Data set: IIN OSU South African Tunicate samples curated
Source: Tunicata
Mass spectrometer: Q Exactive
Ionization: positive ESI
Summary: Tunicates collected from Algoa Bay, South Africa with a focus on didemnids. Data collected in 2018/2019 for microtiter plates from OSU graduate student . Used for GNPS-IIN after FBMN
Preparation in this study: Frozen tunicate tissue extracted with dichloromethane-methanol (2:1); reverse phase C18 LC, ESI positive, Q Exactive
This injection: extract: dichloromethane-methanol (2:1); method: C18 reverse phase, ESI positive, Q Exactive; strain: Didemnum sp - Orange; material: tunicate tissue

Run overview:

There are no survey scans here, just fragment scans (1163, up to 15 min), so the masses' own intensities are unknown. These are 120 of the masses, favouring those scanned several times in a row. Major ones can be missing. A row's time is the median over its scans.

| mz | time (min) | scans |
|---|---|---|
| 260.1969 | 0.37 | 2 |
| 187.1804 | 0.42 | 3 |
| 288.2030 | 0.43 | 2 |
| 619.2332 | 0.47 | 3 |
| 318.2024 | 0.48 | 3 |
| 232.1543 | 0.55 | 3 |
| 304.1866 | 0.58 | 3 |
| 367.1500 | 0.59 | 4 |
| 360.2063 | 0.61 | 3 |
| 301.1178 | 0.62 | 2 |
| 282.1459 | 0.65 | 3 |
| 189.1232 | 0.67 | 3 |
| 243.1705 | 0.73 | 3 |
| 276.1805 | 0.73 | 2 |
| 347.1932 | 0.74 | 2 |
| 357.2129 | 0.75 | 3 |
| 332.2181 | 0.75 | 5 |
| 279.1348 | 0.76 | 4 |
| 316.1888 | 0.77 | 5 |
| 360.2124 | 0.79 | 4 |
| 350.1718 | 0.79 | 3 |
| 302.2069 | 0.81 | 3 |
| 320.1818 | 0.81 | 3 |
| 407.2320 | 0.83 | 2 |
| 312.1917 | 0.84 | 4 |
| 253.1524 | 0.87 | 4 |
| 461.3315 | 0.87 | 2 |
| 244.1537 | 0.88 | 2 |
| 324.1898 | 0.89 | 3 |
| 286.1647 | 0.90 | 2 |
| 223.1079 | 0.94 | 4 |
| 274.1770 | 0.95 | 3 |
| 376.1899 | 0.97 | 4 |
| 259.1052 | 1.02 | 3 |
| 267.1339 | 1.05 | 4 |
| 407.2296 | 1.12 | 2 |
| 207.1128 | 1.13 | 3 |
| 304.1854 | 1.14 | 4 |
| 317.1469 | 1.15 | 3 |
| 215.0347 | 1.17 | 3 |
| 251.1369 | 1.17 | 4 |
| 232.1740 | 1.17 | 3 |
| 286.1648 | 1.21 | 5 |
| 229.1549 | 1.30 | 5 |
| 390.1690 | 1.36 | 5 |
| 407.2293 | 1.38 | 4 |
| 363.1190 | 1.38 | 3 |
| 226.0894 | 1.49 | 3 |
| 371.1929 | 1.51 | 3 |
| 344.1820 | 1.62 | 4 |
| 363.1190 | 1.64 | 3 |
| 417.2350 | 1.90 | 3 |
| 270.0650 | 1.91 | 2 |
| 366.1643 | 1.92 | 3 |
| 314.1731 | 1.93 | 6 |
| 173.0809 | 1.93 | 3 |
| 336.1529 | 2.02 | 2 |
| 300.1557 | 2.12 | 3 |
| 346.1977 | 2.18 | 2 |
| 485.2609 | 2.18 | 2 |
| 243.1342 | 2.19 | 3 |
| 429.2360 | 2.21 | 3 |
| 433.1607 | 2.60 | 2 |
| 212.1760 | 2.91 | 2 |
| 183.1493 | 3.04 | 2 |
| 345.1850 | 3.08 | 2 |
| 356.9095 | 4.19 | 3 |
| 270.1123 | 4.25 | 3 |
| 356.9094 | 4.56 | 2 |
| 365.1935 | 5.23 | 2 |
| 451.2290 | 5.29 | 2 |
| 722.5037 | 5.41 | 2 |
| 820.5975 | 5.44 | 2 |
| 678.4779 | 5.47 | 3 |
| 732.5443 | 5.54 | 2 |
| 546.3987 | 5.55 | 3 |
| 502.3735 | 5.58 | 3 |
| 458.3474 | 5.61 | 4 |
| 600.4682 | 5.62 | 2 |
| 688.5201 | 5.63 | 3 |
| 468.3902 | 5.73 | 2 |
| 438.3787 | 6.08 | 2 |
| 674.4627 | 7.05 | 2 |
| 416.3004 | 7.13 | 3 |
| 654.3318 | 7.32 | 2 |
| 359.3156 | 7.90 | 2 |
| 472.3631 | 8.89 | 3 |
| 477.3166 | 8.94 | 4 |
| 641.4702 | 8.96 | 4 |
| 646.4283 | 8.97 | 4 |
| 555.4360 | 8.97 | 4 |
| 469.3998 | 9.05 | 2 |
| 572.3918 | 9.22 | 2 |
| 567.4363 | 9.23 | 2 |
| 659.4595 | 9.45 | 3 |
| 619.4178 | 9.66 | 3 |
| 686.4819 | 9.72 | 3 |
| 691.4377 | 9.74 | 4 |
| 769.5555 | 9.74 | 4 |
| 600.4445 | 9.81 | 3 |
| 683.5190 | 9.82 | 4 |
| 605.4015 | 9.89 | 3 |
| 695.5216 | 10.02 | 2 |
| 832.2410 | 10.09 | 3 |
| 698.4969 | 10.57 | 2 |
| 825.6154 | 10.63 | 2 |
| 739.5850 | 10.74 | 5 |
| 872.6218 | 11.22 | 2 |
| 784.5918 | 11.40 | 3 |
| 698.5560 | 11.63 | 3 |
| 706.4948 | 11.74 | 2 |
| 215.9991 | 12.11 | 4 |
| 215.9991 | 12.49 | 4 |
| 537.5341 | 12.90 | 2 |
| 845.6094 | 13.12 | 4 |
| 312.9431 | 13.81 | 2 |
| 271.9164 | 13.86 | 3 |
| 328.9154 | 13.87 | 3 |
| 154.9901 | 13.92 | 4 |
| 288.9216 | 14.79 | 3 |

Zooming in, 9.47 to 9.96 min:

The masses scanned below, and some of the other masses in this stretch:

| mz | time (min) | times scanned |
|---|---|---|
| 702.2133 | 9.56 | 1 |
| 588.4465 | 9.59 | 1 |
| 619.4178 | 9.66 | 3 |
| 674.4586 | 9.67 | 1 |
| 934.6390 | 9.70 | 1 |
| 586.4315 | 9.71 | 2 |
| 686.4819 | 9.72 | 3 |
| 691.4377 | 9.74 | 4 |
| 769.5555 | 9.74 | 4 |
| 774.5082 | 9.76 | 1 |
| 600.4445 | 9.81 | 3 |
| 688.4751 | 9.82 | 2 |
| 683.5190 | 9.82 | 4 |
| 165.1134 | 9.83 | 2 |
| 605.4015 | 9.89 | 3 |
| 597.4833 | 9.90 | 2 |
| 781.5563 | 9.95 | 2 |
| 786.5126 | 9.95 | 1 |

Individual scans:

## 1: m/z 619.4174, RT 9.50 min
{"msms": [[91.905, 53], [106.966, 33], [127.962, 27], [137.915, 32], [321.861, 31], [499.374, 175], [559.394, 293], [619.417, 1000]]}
Composition C34H60NaO8+; not identified further.
Assigned peaks: 499.374 C30H52NaO4+; 559.394 C32H56NaO6+ loss of C2H4O2; 619.417 precursor

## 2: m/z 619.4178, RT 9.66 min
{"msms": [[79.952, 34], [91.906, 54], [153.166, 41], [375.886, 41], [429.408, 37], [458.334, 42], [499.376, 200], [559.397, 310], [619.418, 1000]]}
Composition C34H60NaO8+; not identified further.
Assigned peaks: 458.334 C27H47NaO4+•; 559.397 C32H56NaO6+ loss of C2H4O2; 619.418 precursor

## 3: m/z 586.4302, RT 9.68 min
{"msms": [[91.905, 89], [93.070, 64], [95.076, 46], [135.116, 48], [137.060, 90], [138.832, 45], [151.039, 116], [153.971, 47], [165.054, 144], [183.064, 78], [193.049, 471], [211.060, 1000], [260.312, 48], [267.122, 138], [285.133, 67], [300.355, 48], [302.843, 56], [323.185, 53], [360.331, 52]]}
Best ion formula, uncertain: C32H60NO8+.
Assigned peaks: 93.070 C7H9+; 135.116 C10H15+; 137.060 C8H9O2+; 151.039 C8H7O3+; 165.054 C9H9O3+; 183.064 C9H11O4+; 193.049 C10H9O4+; 211.060 C10H11O5+; 267.122 C14H19O5+; 285.133 C14H21O6+

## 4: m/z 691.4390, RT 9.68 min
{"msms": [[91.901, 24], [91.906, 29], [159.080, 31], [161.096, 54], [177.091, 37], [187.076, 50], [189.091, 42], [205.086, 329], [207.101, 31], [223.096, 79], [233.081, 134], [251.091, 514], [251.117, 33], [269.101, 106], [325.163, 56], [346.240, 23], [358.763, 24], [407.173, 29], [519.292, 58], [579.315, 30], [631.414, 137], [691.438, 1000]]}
Best ion formula, uncertain: C37H64NaO10+. Another ion of the same compound would help confirm this.
Assigned peaks: 159.080 C11H11O+; 161.096 C11H13O+; 177.091 C11H13O2+; 187.076 C12H11O2+; 189.091 C12H13O2+; 205.086 C12H13O3+; 207.101 C12H15O3+; 223.096 C12H15O4+; 233.081 C13H13O4+; 251.091 C13H15O5+; 519.292 C27H44NaO8+; 579.315 C29H48NaO10+; 631.414 C35H60NaO8+ loss of C2H4O2; 691.438 precursor

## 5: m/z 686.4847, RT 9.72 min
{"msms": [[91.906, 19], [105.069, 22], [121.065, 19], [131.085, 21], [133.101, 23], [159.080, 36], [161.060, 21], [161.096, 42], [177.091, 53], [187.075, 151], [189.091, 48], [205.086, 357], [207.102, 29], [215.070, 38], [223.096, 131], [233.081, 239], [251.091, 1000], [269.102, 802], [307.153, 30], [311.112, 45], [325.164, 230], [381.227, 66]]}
Likely formula C37H64O10 ([M+NH4]+, ion C37H68NO10+).
Assigned peaks: 161.096 C11H13O+; 177.091 C11H13O2+; 187.075 C12H11O2+; 189.091 C12H13O2+; 205.086 C12H13O3+; 223.096 C12H15O4+; 233.081 C13H13O4+; 251.091 C13H15O5+; 269.102 C13H17O6+; 311.112 C15H19O7+; 325.164 C17H25O6+; 381.227 C21H33O6+

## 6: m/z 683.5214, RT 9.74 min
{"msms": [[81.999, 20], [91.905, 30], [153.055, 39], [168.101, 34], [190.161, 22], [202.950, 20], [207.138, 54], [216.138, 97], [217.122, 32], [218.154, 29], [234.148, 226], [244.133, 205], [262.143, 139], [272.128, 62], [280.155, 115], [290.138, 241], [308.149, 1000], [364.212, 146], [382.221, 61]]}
Best ion formula, uncertain: C38H71N2O8+.
Assigned peaks: 207.138 C13H19O2+; 216.138 C14H18NO+; 234.148 C14H20NO2+; 244.133 C15H18NO2+; 262.143 C15H20NO3+; 272.128 C16H18NO3+; 280.155 C15H22NO4+; 290.138 C16H20NO4+; 308.149 C16H22NO5+; 364.212 C20H30NO5+; 382.221 C20H32NO6+

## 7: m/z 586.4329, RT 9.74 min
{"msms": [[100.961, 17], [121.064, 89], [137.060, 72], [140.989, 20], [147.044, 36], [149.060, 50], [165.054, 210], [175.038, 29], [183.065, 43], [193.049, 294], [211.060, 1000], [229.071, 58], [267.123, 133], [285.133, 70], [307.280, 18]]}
Best ion formula, uncertain: C32H60NO8+.
Assigned peaks: 121.064 C8H9O+; 137.060 C8H9O2+; 149.060 C9H9O2+; 165.054 C9H9O3+; 183.065 C9H11O4+; 193.049 C10H9O4+; 211.060 C10H11O5+; 229.071 C10H13O6+; 267.123 C14H19O5+; 285.133 C14H21O6+

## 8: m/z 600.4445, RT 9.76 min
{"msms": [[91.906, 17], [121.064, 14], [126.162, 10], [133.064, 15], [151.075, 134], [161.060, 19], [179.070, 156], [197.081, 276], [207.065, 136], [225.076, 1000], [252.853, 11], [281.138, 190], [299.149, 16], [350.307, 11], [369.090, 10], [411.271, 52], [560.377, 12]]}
Likely formula C33H58O8 ([M+NH4]+, ion C33H62NO8+).
Assigned peaks: 151.075 C9H11O2+; 179.070 C10H11O3+; 197.081 C10H13O4+; 207.065 C11H11O4+; 225.076 C11H13O5+; 281.138 C15H21O5+; 411.271 C23H39O6+

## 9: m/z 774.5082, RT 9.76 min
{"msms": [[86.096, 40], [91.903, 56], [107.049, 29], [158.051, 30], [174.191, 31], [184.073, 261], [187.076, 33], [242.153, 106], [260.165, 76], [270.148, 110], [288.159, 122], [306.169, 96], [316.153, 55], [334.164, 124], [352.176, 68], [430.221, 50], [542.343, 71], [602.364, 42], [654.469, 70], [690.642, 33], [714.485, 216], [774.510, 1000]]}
phosphatidylcholine; PC 36:8; C44H72NO8P; [M+H]+. Sum composition; the individual chains are not resolved.
Assigned peaks: 86.096 C5H12N+; 107.049 C7H7O+; 184.073 C5H15NO4P+; 187.076 C12H11O2+; 242.153 C16H20NO+; 260.165 C16H22NO2+; 306.169 C17H24NO4+; 542.343 C32H49NO4P+; 602.364 C34H53NO6P+; 714.485 C42H69NO6P+ loss of C2H4O2; 774.510 precursor

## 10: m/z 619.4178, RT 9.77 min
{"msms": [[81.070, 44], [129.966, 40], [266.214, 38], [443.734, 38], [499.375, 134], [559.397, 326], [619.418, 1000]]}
Best ion formula, uncertain: C34H60NaO8+.
Assigned peaks: 81.070 C6H9+; 499.375 C30H52NaO4+; 559.397 C32H56NaO6+ loss of C2H4O2; 619.418 precursor
Candidates for C34H60O8 [M+Na]+, with the chance of each: 0.12 CCCCCCCCCCC=CCCC1OC(C)(C)OC1CCC1OC(C)(C)OC1CCC(COC(C)=O)OC(C)=O; 0.05 CC(=O)OC(CCC1(C)OC1CCC1OC1(C)CCC(OC(C)=O)C(C)(O)CCCC(C)C)C(C)(O)CCC=C(C)C (in silico); 0.83 not listed

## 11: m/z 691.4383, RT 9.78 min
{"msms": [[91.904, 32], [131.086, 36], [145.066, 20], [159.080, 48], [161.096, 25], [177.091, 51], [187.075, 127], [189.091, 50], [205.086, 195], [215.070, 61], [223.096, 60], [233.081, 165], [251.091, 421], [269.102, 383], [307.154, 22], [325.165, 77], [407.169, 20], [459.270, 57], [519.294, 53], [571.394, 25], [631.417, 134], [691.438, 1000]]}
Comes out with scan 5, and the two masses fit one molecule, C37H64O10, as [M+NH4]+ there and [M+Na]+ here. That would make the ion C37H64NaO10+.
Assigned peaks: 131.086 C10H11+; 145.066 C10H9O+; 159.080 C11H11O+; 161.096 C11H13O+; 177.091 C11H13O2+; 187.075 C12H11O2+; 189.091 C12H13O2+; 205.086 C12H13O3+; 215.070 C13H11O3+; 223.096 C12H15O4+; 233.081 C13H13O4+; 251.091 C13H15O5+; 269.102 C13H17O6+; 307.154 C17H23O5+; 325.165 C17H25O6+; 407.169 C19H28NaO8+; 459.270 C25H40NaO6+; 519.294 C27H44NaO8+; 571.394 C33H56NaO6+; 631.417 C35H60NaO8+ loss of C2H4O2; 691.438 precursor

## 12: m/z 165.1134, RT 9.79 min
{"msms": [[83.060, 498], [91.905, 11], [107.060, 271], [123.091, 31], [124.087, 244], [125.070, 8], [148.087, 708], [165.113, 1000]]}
Composition C8H13N4+; not identified further.
Assigned peaks: 83.060 C4H7N2+ loss of C4H6N2; 107.060 C6H7N2+ loss of C2H6N2; 123.091 C7H11N2+ loss of CH2N2; 124.087 C6H10N3+ loss of C2H3N; 148.087 C8H10N3+ loss of NH3

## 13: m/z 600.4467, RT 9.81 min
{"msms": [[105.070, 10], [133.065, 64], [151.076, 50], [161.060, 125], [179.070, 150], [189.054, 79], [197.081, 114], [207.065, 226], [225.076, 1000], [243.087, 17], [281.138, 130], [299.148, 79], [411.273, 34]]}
Likely formula C33H58O8 ([M+NH4]+, ion C33H62NO8+).
Assigned peaks: 133.065 C9H9O+; 151.076 C9H11O2+; 161.060 C10H9O2+; 179.070 C10H11O3+; 189.054 C11H9O3+; 197.081 C10H13O4+; 207.065 C11H11O4+; 225.076 C11H13O5+; 281.138 C15H21O5+; 299.148 C15H23O6+

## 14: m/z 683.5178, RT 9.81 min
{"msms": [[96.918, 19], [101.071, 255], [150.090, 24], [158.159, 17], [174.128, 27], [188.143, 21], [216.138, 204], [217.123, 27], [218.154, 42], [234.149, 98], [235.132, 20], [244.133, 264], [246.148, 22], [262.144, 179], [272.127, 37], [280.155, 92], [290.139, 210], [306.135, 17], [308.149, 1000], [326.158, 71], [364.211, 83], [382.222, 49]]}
Best ion formula, uncertain: C38H71N2O8+.
Assigned peaks: 101.071 C4H9N2O+; 216.138 C14H18NO+; 218.154 C14H20NO+; 234.149 C14H20NO2+; 244.133 C15H18NO2+; 262.144 C15H20NO3+; 280.155 C15H22NO4+; 290.139 C16H20NO4+; 308.149 C16H22NO5+; 326.158 C16H24NO6+; 364.211 C20H30NO5+; 382.222 C20H32NO6+

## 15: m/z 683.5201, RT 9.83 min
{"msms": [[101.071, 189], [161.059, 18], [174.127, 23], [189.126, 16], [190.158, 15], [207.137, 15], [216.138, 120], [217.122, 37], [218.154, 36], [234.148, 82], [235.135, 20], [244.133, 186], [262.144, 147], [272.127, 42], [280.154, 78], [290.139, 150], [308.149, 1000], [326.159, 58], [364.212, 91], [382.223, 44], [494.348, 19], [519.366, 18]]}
Best ion formula, uncertain: C38H71N2O8+.
Assigned peaks: 101.071 C4H9N2O+; 216.138 C14H18NO+; 234.148 C14H20NO2+; 244.133 C15H18NO2+; 262.144 C15H20NO3+; 272.127 C16H18NO3+; 280.154 C15H22NO4+; 290.139 C16H20NO4+; 308.149 C16H22NO5+; 326.159 C16H24NO6+; 364.212 C20H30NO5+; 382.223 C20H32NO6+

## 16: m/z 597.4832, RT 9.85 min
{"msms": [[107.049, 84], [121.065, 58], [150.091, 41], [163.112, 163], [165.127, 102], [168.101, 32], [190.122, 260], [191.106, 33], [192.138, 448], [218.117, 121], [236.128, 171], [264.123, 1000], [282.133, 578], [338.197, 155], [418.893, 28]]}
Candidate ion formulas, none certain: C34H65N2O6+, score 0.33. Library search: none.

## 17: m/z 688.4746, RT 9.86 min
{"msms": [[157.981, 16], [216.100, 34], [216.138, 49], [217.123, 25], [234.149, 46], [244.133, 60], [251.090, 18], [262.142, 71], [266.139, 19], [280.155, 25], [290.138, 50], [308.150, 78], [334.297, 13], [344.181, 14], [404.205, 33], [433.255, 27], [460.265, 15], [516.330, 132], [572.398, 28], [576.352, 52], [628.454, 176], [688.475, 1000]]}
Precursor loses C2H4O2 to 628.454. Candidate ion formulas, none certain: C33H71NO11P+, score 0.10. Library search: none.

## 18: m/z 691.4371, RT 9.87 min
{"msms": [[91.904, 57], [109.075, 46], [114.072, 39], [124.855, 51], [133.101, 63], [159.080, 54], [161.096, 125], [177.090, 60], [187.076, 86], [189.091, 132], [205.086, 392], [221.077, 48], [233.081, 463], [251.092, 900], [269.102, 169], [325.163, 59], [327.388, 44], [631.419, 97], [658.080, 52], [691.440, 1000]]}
Comes out with scan 5, and the two masses fit one molecule, C37H64O10, as [M+NH4]+ there and [M+Na]+ here. From this scan alone: Small ions: 133.101 C10H13+, 109.075 C6H9N2+. No formula scored well. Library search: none.

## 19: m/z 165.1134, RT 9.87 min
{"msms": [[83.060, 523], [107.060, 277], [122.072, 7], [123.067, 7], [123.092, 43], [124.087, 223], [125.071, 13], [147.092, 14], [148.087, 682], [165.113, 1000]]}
Composition C8H13N4+; not identified further.
Assigned peaks: 83.060 C4H7N2+ loss of C4H6N2; 107.060 C6H7N2+ loss of C2H6N2; 123.092 C7H11N2+ loss of CH2N2; 124.087 C6H10N3+ loss of C2H3N; 148.087 C8H10N3+ loss of NH3; 165.113 precursor

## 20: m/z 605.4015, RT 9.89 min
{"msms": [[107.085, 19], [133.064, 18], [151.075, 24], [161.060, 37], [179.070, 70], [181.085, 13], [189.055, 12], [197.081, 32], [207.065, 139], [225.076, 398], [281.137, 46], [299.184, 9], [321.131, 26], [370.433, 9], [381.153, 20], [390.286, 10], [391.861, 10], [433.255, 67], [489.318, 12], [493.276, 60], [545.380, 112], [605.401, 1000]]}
Elutes with scan 8, and together they fit one molecule, C33H58O8, as [M+NH4]+ there and [M+Na]+ here. The ion is then C33H58NaO8+.
Assigned peaks: 107.085 C8H11+; 133.064 C9H9O+; 151.075 C9H11O2+; 161.060 C10H9O2+; 179.070 C10H11O3+; 197.081 C10H13O4+; 207.065 C11H11O4+; 225.076 C11H13O5+; 381.153 C17H26NaO8+; 433.255 C23H38NaO6+; 493.276 C25H42NaO8+; 545.380 C31H54NaO6+ loss of C2H4O2; 605.401 precursor

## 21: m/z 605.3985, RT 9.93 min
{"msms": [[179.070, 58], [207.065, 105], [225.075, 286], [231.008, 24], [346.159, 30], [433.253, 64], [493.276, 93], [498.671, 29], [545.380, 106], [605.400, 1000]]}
Elutes with scan 8, and together they fit one molecule, C33H58O8, as [M+NH4]+ there and [M+Na]+ here. The ion is then C33H58NaO8+.
Assigned peaks: 179.070 C10H11O3+; 207.065 C11H11O4+; 225.075 C11H13O5+; 433.253 C23H38NaO6+; 493.276 C25H42NaO8+; 545.380 C31H54NaO6+ loss of C2H4O2; 605.400 precursor

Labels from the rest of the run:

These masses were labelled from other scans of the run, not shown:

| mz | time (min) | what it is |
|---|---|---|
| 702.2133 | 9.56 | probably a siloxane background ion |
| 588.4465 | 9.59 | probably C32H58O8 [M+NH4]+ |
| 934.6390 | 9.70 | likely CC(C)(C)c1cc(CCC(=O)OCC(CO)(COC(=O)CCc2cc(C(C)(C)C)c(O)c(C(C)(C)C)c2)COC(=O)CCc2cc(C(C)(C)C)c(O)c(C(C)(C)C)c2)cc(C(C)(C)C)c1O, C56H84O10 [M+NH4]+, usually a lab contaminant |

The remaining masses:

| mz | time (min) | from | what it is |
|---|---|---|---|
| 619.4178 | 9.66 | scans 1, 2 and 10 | C34H60NaO8+ |
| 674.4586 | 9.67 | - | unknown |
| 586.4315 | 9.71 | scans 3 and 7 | tentatively C32H60NO8+ |
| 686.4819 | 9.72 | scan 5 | probably C37H64O10 [M+NH4]+ |
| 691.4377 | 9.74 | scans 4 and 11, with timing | probably [M+Na]+ of the molecule that gives 686.4819 (C37H64O10) |
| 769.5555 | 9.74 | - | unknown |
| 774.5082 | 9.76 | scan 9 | PC 36:8, C44H72NO8P [M+H]+ |
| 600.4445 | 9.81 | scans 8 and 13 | probably C33H58O8 [M+NH4]+ |
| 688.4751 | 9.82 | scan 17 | unknown |
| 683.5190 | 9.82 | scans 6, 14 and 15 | tentatively C38H71N2O8+ |
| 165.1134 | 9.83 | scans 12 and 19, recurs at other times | C8H13N4+ (perhaps background, or a peak's tail) |
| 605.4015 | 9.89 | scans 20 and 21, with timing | probably [M+Na]+ of the molecule that gives 600.4445 (C33H58O8) |
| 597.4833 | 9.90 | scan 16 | unknown |
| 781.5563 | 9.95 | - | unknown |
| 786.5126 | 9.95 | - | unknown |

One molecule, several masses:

- At 9.72 min, 2 masses probably come from one molecule, C37H64O10: 686.4819 [M+NH4]+ and 691.4377 [M+Na]+.
- At 9.81 min, 2 masses probably come from one molecule, C33H58O8: 600.4445 [M+NH4]+ and 605.4015 [M+Na]+.